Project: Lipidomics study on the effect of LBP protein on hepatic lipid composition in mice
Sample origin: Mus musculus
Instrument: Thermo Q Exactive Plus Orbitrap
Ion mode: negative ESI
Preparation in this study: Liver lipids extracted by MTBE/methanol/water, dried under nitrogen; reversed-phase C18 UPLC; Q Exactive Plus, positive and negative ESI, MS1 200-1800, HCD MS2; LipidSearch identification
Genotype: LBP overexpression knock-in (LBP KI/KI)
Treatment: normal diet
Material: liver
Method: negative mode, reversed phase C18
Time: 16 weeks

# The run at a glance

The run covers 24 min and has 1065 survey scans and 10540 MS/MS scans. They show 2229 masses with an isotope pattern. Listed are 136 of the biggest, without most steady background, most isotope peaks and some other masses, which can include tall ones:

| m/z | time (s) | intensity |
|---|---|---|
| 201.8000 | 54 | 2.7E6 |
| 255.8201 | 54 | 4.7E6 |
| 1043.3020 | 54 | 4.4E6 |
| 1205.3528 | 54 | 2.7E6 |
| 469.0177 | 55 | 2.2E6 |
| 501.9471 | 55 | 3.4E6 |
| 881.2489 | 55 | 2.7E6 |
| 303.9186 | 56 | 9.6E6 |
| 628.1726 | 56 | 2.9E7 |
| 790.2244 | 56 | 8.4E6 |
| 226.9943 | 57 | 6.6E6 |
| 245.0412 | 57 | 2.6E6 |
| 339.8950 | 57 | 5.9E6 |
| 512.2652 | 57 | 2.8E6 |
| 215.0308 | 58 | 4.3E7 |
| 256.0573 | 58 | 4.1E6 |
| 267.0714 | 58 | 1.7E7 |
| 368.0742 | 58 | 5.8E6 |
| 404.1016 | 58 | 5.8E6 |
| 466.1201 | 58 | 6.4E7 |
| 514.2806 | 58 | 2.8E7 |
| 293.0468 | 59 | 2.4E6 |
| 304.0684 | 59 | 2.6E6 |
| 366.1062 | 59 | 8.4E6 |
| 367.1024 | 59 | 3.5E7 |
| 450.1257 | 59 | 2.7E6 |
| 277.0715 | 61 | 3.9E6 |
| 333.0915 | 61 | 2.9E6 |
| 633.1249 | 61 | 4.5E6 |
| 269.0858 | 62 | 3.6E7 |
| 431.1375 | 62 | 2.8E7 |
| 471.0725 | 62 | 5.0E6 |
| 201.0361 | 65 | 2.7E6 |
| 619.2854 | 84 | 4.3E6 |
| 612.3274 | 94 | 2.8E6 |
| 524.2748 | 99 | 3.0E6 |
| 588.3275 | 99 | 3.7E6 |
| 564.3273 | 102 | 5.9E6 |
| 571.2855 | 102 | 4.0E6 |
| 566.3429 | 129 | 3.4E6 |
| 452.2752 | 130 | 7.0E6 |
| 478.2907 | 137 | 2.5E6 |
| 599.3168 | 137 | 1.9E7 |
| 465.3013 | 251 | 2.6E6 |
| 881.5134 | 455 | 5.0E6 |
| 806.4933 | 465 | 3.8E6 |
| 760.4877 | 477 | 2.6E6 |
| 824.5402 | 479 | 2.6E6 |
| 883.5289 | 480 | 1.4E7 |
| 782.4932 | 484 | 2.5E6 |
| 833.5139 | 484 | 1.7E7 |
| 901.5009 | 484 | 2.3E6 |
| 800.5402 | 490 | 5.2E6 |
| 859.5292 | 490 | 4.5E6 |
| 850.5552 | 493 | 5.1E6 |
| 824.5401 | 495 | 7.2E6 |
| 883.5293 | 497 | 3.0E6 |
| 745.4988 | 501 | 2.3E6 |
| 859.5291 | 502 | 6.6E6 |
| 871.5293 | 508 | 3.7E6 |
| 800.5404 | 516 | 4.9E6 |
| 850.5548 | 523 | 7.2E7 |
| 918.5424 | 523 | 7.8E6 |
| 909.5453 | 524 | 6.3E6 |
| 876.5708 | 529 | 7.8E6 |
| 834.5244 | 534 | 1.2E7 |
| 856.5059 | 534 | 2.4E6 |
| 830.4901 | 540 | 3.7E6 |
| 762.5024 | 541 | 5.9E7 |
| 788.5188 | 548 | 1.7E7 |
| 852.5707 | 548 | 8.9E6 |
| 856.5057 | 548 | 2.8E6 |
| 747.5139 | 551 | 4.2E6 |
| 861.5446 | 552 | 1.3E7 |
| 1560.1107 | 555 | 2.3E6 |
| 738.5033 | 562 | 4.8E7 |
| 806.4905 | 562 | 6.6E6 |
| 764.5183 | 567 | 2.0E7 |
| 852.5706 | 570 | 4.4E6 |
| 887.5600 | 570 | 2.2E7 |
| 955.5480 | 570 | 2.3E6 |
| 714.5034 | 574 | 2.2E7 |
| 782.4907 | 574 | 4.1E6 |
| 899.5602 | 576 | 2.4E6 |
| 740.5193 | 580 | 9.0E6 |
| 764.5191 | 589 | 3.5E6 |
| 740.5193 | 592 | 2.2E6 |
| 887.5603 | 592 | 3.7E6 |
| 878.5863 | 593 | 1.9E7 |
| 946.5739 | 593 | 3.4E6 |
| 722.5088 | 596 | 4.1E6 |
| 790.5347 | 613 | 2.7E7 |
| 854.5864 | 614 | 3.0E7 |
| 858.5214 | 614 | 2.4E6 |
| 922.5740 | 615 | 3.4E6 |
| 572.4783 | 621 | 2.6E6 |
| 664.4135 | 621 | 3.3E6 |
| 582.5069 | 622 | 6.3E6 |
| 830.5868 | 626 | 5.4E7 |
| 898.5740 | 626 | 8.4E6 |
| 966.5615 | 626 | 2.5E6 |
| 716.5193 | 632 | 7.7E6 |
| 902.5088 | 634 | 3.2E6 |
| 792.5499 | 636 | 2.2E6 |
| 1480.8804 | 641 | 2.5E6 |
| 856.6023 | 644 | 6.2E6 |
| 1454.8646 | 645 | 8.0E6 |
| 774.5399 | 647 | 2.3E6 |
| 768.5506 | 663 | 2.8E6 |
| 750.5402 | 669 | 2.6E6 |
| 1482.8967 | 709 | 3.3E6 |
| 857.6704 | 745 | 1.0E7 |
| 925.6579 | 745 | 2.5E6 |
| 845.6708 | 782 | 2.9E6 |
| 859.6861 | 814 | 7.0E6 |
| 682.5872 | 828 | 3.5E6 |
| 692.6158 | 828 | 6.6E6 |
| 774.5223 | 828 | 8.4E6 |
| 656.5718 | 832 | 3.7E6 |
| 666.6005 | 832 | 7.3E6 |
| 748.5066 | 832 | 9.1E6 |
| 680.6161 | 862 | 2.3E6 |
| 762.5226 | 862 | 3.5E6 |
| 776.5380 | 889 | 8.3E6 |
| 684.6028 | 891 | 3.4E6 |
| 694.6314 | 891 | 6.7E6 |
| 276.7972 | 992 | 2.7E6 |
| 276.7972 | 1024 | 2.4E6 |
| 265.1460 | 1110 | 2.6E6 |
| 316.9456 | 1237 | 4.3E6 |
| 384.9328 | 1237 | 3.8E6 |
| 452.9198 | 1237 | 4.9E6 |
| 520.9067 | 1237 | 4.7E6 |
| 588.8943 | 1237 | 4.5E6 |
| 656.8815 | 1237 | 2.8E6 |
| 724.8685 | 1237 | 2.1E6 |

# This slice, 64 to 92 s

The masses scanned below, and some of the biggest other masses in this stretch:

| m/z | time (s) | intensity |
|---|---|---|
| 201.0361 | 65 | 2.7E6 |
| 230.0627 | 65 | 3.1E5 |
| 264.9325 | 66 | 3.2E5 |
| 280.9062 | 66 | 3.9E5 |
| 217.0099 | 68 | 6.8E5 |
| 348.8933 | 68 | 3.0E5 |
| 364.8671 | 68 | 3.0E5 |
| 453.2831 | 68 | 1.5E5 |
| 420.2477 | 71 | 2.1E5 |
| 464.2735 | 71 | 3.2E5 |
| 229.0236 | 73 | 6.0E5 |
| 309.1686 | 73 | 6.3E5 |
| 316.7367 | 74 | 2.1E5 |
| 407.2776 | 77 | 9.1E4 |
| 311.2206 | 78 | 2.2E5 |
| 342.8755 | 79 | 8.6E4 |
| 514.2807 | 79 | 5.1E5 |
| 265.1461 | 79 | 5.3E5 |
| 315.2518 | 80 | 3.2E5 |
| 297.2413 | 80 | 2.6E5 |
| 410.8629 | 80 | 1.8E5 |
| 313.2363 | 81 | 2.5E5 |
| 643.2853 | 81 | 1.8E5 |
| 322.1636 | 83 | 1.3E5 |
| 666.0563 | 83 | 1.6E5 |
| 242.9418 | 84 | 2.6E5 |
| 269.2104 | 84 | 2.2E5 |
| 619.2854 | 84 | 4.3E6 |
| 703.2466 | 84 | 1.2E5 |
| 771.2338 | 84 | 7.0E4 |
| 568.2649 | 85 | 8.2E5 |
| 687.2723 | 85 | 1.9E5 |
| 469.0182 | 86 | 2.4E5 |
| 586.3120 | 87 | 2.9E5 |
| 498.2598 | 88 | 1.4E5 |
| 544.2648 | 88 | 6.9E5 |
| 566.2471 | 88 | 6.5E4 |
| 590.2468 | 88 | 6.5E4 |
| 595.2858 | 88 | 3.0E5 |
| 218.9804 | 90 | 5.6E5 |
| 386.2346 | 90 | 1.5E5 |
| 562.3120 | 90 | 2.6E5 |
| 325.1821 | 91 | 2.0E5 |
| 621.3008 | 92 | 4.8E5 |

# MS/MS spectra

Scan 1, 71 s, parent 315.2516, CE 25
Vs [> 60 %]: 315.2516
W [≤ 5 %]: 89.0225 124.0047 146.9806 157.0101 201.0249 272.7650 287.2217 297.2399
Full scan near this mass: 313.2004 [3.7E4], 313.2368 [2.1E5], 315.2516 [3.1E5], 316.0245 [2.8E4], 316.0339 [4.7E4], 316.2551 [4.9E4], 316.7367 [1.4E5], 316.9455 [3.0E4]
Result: Tentative composition C18H35O4-. A better scan would help confirm this.

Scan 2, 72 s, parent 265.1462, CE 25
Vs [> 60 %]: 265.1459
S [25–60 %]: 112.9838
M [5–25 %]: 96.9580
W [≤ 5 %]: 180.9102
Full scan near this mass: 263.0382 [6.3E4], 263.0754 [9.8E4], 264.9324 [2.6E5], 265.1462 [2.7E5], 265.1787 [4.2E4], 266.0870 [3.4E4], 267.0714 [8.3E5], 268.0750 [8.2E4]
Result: Likely inorganic or metal-containing ion. Confidence 0.80. The spectrum may be mixed.

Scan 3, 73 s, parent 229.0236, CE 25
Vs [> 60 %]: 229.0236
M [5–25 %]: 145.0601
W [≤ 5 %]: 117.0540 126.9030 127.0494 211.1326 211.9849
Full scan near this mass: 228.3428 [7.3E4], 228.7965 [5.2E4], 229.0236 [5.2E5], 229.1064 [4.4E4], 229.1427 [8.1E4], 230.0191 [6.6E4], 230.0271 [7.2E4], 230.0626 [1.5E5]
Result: Likely inorganic or metal-containing ion. A better scan would help confirm this. Confidence 0.78.

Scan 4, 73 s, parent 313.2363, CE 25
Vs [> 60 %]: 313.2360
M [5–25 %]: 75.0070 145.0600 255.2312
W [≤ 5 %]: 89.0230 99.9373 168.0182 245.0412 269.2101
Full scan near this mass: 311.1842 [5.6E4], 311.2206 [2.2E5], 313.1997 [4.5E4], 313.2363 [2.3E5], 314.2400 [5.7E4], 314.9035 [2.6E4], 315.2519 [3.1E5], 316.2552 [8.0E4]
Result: Ion formula C18H33O4-; adduct and structure open. A better scan would help confirm this.

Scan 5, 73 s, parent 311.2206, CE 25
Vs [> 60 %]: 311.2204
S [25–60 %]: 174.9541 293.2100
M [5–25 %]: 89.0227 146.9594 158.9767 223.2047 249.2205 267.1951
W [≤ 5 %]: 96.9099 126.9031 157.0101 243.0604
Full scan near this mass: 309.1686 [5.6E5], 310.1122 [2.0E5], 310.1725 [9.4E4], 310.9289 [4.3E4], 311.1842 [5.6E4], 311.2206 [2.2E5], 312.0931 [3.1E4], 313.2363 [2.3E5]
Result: Tentative composition C18H31O4-. Confidence 0.54.
Peaks:
- m/z 89.0227 C3H5O3-
- m/z 223.2047 C15H27O- (C3H4O3 lost)
- m/z 249.2205 C17H29O- (CH2O3 lost)
- m/z 267.1951 C16H27O3- (C2H4O lost)
- m/z 293.2100 C18H29O3- (H2O lost)
- m/z 311.2204 C18H31O4- (precursor)

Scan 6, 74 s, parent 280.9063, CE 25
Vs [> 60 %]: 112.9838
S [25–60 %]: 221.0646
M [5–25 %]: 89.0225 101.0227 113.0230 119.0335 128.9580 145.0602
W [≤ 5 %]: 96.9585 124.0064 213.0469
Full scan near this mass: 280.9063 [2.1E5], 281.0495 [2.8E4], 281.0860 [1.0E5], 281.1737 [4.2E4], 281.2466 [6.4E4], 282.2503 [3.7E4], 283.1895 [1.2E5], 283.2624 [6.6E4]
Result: Likely inorganic or metal-containing ion. A better scan would help confirm this. Confidence 0.78. The spectrum may be mixed.

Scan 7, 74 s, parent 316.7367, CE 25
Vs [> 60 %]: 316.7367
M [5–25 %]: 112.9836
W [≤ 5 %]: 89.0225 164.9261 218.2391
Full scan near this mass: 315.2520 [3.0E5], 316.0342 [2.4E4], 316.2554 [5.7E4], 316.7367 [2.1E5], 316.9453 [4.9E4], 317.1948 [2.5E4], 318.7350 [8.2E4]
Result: Likely inorganic or metal-containing ion. Confidence 0.65.

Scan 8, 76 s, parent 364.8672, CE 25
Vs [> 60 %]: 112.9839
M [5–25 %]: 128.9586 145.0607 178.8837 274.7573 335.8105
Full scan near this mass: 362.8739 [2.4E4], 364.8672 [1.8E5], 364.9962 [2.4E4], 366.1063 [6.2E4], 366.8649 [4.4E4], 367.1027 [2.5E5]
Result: Likely inorganic or metal-containing ion. Confidence 0.80.

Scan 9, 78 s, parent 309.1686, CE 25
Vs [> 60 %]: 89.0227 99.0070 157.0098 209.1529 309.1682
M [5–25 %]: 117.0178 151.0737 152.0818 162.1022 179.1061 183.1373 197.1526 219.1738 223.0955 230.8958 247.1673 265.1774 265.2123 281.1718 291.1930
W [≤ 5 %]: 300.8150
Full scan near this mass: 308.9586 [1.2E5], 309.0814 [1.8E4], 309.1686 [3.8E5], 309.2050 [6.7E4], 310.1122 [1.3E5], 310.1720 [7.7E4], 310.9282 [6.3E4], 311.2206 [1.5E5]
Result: Tentative composition C17H25O5-. This spectrum alone may not be enough to confirm it. Confidence 0.72.
Peaks:
- m/z 89.0227 C3H5O3-
- m/z 99.0070 C4H3O3-
- m/z 117.0178 C4H5O4-
- m/z 179.1061 C11H15O2-
- m/z 183.1373 C11H19O2-
- m/z 197.1526 C12H21O2-
- m/z 209.1529 C13H21O2-
- m/z 219.1738 C15H23O- (C2H2O4 lost)
- m/z 223.0955 C12H15O4- (C5H10O lost)
- m/z 309.1682 C17H25O5- (precursor)

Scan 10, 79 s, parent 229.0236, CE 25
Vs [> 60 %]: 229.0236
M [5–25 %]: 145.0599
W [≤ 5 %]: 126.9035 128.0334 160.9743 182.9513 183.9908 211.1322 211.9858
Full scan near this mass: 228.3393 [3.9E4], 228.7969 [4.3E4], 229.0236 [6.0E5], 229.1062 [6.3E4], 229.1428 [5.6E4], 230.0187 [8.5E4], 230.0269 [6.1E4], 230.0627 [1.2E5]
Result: Likely inorganic or metal-containing ion. A better scan would help confirm this. Confidence 0.78.

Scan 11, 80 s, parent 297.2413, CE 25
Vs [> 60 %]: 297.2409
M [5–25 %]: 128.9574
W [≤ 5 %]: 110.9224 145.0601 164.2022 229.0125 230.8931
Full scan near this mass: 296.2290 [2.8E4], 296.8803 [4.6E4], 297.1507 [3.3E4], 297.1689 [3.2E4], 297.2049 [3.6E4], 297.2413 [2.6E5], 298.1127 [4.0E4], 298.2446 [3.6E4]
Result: Ion formula C18H33O3-; adduct and structure open. A better scan would help confirm this.

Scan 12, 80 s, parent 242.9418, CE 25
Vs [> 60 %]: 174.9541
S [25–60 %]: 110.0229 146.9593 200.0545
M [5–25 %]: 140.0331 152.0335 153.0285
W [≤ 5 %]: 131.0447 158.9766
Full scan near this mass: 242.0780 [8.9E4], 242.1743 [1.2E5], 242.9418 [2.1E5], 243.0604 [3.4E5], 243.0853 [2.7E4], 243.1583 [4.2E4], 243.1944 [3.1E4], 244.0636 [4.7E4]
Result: Likely inorganic or metal-containing ion. Confidence 0.80. The spectrum may be mixed.

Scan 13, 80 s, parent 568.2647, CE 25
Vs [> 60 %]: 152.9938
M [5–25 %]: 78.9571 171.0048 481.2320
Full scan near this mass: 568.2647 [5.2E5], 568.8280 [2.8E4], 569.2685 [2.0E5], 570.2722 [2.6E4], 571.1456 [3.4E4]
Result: A weak lead: LPS 22:6, C28H44NO9P, [M-H]-. Confidence 0.55.
Peaks:
- m/z 152.9938 C3H6O5P-
- m/z 171.0048 C3H8O6P-
- m/z 481.2320 C25H38O7P- (C3H5NO2 lost)

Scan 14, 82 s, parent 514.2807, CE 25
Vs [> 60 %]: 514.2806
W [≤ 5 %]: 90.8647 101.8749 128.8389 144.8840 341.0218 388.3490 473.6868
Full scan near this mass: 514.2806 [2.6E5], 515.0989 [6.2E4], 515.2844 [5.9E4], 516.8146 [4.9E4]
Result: Tentative composition C26H44NO7S-. A better scan would help confirm this.

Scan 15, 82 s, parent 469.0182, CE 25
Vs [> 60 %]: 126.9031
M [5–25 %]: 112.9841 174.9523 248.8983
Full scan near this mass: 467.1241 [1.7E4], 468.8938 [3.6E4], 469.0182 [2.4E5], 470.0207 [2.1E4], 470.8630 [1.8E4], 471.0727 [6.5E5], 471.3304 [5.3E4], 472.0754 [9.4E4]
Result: Likely inorganic or metal-containing ion. Confidence 0.80.

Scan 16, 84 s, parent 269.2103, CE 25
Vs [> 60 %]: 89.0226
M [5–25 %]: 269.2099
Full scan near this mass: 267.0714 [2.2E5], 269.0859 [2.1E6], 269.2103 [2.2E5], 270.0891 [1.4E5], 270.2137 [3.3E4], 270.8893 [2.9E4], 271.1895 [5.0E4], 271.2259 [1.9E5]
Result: Tentative composition C16H29O3-. A better scan would help confirm this. Much of the strong signal is not assigned to this ion. The spectrum may be mixed.

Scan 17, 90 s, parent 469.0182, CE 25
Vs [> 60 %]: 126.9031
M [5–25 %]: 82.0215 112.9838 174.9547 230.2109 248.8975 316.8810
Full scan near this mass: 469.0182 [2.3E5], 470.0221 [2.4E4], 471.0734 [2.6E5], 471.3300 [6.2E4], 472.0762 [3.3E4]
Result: Likely inorganic or metal-containing ion. Confidence 0.80.

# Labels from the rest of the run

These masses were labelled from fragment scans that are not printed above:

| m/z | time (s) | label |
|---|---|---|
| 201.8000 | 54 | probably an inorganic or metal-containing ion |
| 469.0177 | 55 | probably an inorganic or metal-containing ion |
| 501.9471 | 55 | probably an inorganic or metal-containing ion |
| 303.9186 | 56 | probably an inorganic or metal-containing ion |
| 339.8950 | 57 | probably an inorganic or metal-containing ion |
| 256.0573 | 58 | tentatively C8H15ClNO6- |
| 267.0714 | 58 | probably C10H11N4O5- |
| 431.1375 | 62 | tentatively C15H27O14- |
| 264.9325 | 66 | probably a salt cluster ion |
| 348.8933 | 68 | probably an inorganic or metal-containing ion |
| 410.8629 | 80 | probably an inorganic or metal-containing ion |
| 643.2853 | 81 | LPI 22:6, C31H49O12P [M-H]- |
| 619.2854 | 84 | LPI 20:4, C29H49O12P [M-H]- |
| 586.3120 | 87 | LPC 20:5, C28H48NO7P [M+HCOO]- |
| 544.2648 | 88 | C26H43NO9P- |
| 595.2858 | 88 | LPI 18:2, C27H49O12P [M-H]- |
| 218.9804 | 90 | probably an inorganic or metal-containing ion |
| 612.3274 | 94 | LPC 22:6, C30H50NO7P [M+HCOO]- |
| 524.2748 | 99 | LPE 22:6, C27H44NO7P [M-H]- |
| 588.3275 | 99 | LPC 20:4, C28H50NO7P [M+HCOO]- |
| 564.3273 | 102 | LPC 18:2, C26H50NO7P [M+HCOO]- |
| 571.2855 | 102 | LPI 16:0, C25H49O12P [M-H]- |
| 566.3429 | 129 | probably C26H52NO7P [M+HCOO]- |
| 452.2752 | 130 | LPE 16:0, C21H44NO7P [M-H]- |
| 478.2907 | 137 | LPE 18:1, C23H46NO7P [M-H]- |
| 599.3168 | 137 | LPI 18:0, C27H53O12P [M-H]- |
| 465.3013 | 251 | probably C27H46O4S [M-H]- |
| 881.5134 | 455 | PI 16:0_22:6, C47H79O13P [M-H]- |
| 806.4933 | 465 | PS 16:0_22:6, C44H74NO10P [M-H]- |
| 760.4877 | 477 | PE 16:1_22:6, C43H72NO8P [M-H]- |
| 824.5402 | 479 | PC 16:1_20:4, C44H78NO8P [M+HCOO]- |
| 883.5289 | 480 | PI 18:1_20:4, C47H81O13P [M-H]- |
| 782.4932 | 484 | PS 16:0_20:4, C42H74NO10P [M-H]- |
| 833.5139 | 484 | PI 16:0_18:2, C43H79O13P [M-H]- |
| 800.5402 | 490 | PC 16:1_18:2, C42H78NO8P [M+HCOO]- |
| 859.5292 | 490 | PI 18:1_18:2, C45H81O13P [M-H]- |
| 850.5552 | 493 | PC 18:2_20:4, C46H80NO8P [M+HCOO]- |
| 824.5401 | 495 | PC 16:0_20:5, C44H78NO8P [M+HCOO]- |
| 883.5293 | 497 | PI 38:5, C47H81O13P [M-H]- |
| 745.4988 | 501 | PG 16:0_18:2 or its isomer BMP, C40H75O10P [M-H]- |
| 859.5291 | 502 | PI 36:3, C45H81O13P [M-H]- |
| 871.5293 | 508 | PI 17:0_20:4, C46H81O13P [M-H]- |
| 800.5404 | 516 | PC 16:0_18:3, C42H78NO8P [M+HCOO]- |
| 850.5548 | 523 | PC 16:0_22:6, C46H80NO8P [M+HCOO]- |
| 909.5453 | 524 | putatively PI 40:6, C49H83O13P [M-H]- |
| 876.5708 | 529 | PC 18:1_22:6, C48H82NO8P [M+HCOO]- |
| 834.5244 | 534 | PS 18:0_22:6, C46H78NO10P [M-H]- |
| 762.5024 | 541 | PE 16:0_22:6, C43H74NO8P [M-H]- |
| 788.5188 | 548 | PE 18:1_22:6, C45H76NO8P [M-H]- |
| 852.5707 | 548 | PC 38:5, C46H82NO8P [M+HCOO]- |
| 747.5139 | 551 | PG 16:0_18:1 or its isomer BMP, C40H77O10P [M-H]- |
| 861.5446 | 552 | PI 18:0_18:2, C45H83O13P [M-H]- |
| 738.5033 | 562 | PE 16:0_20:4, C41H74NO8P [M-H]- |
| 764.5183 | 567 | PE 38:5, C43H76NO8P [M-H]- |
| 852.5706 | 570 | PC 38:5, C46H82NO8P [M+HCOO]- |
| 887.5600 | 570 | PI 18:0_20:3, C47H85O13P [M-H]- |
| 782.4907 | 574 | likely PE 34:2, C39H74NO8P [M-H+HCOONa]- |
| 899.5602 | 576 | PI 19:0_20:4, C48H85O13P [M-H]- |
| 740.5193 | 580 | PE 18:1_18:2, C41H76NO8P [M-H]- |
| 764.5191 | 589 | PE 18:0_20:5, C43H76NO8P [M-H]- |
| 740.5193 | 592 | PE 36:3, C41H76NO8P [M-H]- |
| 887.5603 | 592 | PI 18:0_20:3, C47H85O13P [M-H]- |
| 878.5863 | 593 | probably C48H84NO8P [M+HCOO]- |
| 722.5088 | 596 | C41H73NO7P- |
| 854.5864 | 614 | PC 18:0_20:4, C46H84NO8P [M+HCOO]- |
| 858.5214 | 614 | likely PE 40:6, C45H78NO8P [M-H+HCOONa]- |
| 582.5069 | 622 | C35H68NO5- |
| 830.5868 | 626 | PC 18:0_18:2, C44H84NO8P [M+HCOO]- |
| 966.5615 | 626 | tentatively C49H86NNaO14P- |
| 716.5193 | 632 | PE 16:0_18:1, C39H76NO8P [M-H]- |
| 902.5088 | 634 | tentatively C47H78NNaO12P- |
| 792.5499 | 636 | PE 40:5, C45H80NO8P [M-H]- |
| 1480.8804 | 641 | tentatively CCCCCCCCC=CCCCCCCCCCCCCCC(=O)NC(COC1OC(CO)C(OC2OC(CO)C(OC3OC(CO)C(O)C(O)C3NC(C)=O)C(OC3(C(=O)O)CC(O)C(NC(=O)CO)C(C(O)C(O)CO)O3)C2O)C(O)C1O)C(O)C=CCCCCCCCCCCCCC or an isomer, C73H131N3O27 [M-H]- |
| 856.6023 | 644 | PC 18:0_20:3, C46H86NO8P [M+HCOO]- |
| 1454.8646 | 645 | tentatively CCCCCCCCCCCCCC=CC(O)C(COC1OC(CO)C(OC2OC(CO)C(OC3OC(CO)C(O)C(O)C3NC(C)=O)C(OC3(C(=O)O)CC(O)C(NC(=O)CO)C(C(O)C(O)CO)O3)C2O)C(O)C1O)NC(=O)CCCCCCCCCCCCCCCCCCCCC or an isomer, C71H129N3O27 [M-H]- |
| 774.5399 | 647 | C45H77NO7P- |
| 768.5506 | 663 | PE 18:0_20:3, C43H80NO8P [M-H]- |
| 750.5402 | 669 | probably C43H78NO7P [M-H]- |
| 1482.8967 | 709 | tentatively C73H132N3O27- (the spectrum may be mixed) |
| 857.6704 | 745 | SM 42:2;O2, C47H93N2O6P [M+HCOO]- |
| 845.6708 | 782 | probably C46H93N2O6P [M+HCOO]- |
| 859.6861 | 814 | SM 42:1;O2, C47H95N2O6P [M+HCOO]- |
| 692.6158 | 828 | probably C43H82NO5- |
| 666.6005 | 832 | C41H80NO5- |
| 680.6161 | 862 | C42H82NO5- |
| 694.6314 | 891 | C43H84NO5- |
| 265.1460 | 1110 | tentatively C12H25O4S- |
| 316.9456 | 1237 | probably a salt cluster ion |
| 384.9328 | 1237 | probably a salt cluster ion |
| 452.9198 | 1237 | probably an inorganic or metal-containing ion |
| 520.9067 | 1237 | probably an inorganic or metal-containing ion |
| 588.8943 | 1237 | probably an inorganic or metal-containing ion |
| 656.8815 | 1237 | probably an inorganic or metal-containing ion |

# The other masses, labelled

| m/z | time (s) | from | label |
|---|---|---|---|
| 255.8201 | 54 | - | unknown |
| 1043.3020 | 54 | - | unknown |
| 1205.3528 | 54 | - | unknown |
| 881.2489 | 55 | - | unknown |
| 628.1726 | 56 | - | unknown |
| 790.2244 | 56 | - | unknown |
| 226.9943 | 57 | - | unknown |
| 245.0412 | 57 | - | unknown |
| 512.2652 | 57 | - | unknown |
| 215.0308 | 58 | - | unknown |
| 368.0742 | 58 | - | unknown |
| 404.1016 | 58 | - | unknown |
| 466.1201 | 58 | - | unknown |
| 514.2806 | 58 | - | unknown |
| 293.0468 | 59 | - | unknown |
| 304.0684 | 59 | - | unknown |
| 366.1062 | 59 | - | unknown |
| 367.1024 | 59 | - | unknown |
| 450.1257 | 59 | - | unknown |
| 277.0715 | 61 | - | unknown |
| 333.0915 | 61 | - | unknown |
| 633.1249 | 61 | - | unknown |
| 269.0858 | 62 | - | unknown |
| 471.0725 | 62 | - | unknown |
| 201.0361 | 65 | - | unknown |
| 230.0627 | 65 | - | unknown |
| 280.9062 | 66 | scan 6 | probably an inorganic or metal-containing ion |
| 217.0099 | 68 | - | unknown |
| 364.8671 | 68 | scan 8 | probably an inorganic or metal-containing ion |
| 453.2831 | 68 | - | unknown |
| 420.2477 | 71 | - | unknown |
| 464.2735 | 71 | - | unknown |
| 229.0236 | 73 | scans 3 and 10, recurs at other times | probably an inorganic or metal-containing ion (perhaps background, or a peak's tail) |
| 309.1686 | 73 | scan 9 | tentatively C17H25O5- |
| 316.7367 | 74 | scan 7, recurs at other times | probably an inorganic or metal-containing ion (perhaps background, or a peak's tail) |
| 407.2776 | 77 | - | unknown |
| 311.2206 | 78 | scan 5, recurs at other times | tentatively C18H31O4- (perhaps background, or a peak's tail) |
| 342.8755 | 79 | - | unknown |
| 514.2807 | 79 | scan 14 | tentatively C26H44NO7S- |
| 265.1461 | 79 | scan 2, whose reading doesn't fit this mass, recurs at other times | unknown (perhaps background, or a peak's tail) |
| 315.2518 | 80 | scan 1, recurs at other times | tentatively C18H35O4- (perhaps background, or a peak's tail) |
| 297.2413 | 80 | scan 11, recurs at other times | probably C18H33O3- (perhaps background, or a peak's tail) |
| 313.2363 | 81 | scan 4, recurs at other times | probably C18H33O4- (perhaps background, or a peak's tail) |
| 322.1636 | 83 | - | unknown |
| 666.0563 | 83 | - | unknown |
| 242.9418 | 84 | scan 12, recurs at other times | probably an inorganic or metal-containing ion (perhaps background, or a peak's tail) |
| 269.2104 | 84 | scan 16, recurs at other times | tentatively C16H29O3- (the spectrum may be mixed) (perhaps background, or a peak's tail) |
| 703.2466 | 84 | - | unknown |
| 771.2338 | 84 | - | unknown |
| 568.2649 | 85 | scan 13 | tentatively LPS 22:6, C28H44NO9P [M-H]- |
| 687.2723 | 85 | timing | probably [M-H+HCOONa]- of the molecule that gives 619.2854 (LPI 20:4) |
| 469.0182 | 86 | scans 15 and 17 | probably an inorganic or metal-containing ion |
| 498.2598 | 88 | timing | probably [M-H]- of the molecule that gives 544.2648 (C25H42NO7P) |
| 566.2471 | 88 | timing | probably [M-H+HCOONa]- of the molecule that gives 544.2648 (C25H42NO7P) |
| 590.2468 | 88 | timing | probably [M+Na-2H]- of the molecule that gives 568.2649 (tentatively LPS 22:6) |
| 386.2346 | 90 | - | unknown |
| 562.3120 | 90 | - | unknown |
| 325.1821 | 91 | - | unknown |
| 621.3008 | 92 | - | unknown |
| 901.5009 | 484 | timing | probably [M-H+HCOONa]- of the molecule that gives 833.5139 (PI 16:0_18:2) |
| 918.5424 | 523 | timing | probably [M+HCOO+HCOONa]- of the molecule that gives 850.5548 (PC 16:0_22:6) |
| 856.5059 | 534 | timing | probably [M+Na-2H]- of the molecule that gives 834.5244 (PS 18:0_22:6) |
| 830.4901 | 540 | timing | probably [M-H+HCOONa]- of the molecule that gives 762.5024 (PE 16:0_22:6) |
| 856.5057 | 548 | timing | probably [M-H+HCOONa]- of the molecule that gives 788.5188 (PE 18:1_22:6) |
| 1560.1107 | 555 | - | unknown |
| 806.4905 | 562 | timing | probably [M-H+HCOONa]- of the molecule that gives 738.5033 (PE 16:0_20:4) |
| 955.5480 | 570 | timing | probably [M-H+HCOONa]- of the molecule that gives 887.5600 (PI 18:0_20:3) |
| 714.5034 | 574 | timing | probably [M-H]- of the molecule that gives 782.4907 (likely PE 34:2) |
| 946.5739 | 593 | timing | probably [M+HCOO+HCOONa]- of the molecule that gives 878.5863 (C48H84NO8P) |
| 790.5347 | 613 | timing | probably [M-H]- of the molecule that gives 858.5214 (likely PE 40:6) |
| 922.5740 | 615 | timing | probably [M+HCOO+HCOONa]- of the molecule that gives 854.5864 (PC 18:0_20:4) |
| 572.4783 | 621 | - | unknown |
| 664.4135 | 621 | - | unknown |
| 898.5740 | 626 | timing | probably [M+HCOO+HCOONa]- of the molecule that gives 830.5868 (PC 18:0_18:2) |
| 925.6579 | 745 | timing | probably [M+HCOO+HCOONa]- of the molecule that gives 857.6704 (SM 42:2;O2) |
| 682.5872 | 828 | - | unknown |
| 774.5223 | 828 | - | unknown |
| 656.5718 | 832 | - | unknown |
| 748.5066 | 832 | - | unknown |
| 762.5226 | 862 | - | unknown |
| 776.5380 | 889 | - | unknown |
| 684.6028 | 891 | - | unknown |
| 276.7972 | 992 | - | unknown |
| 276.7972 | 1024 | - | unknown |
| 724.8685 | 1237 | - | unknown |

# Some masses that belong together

- At 84 s, 2 masses probably come from one molecule, LPI 20:4 (C29H49O12P): 619.2854 [M-H]- and 687.2723 [M-H+HCOONa]-.
- At 85 s, 2 masses probably come from one molecule, tentatively LPS 22:6 (C28H44NO9P): 568.2649 [M-H]- and 590.2468 [M+Na-2H]-.
- At 88 s, 3 masses probably come from one molecule, C25H42NO7P: 544.2648 [M+HCOO]-, 498.2598 [M-H]- and 566.2471 [M-H+HCOONa]-.
- At 484 s, 2 masses probably come from one molecule, PI 16:0_18:2 (C43H79O13P): 833.5139 [M-H]- and 901.5009 [M-H+HCOONa]-.
- At 523 s, 2 masses probably come from one molecule, PC 16:0_22:6 (C46H80NO8P): 850.5548 [M+HCOO]- and 918.5424 [M+HCOO+HCOONa]-.
- At 534 s, 2 masses probably come from one molecule, PS 18:0_22:6 (C46H78NO10P): 834.5244 [M-H]- and 856.5059 [M+Na-2H]-.
- At 541 s, 2 masses probably come from one molecule, PE 16:0_22:6 (C43H74NO8P): 762.5024 [M-H]- and 830.4901 [M-H+HCOONa]-.
- At 548 s, 2 masses probably come from one molecule, PE 18:1_22:6 (C45H76NO8P): 788.5188 [M-H]- and 856.5057 [M-H+HCOONa]-.
- At 562 s, 2 masses probably come from one molecule, PE 16:0_20:4 (C41H74NO8P): 738.5033 [M-H]- and 806.4905 [M-H+HCOONa]-.
- At 570 s, 2 masses probably come from one molecule, PI 18:0_20:3 (C47H85O13P): 887.5600 [M-H]- and 955.5480 [M-H+HCOONa]-.
- At 574 s, 2 masses probably come from one molecule, likely PE 34:2 (C39H74NO8P): 782.4907 [M-H+HCOONa]- and 714.5034 [M-H]-.
- At 593 s, 2 masses probably come from one molecule, C48H84NO8P: 878.5863 [M+HCOO]- and 946.5739 [M+HCOO+HCOONa]-.
- At 614 s, 2 masses probably come from one molecule, PC 18:0_20:4 (C46H84NO8P): 854.5864 [M+HCOO]- and 922.5740 [M+HCOO+HCOONa]-.
- At 614 s, 2 masses probably come from one molecule, likely PE 40:6 (C45H78NO8P): 858.5214 [M-H+HCOONa]- and 790.5347 [M-H]-.
- At 626 s, 2 masses probably come from one molecule, PC 18:0_18:2 (C44H84NO8P): 830.5868 [M+HCOO]- and 898.5740 [M+HCOO+HCOONa]-.
- At 745 s, 2 masses probably come from one molecule, SM 42:2;O2 (C47H93N2O6P): 857.6704 [M+HCOO]- and 925.6579 [M+HCOO+HCOONa]-.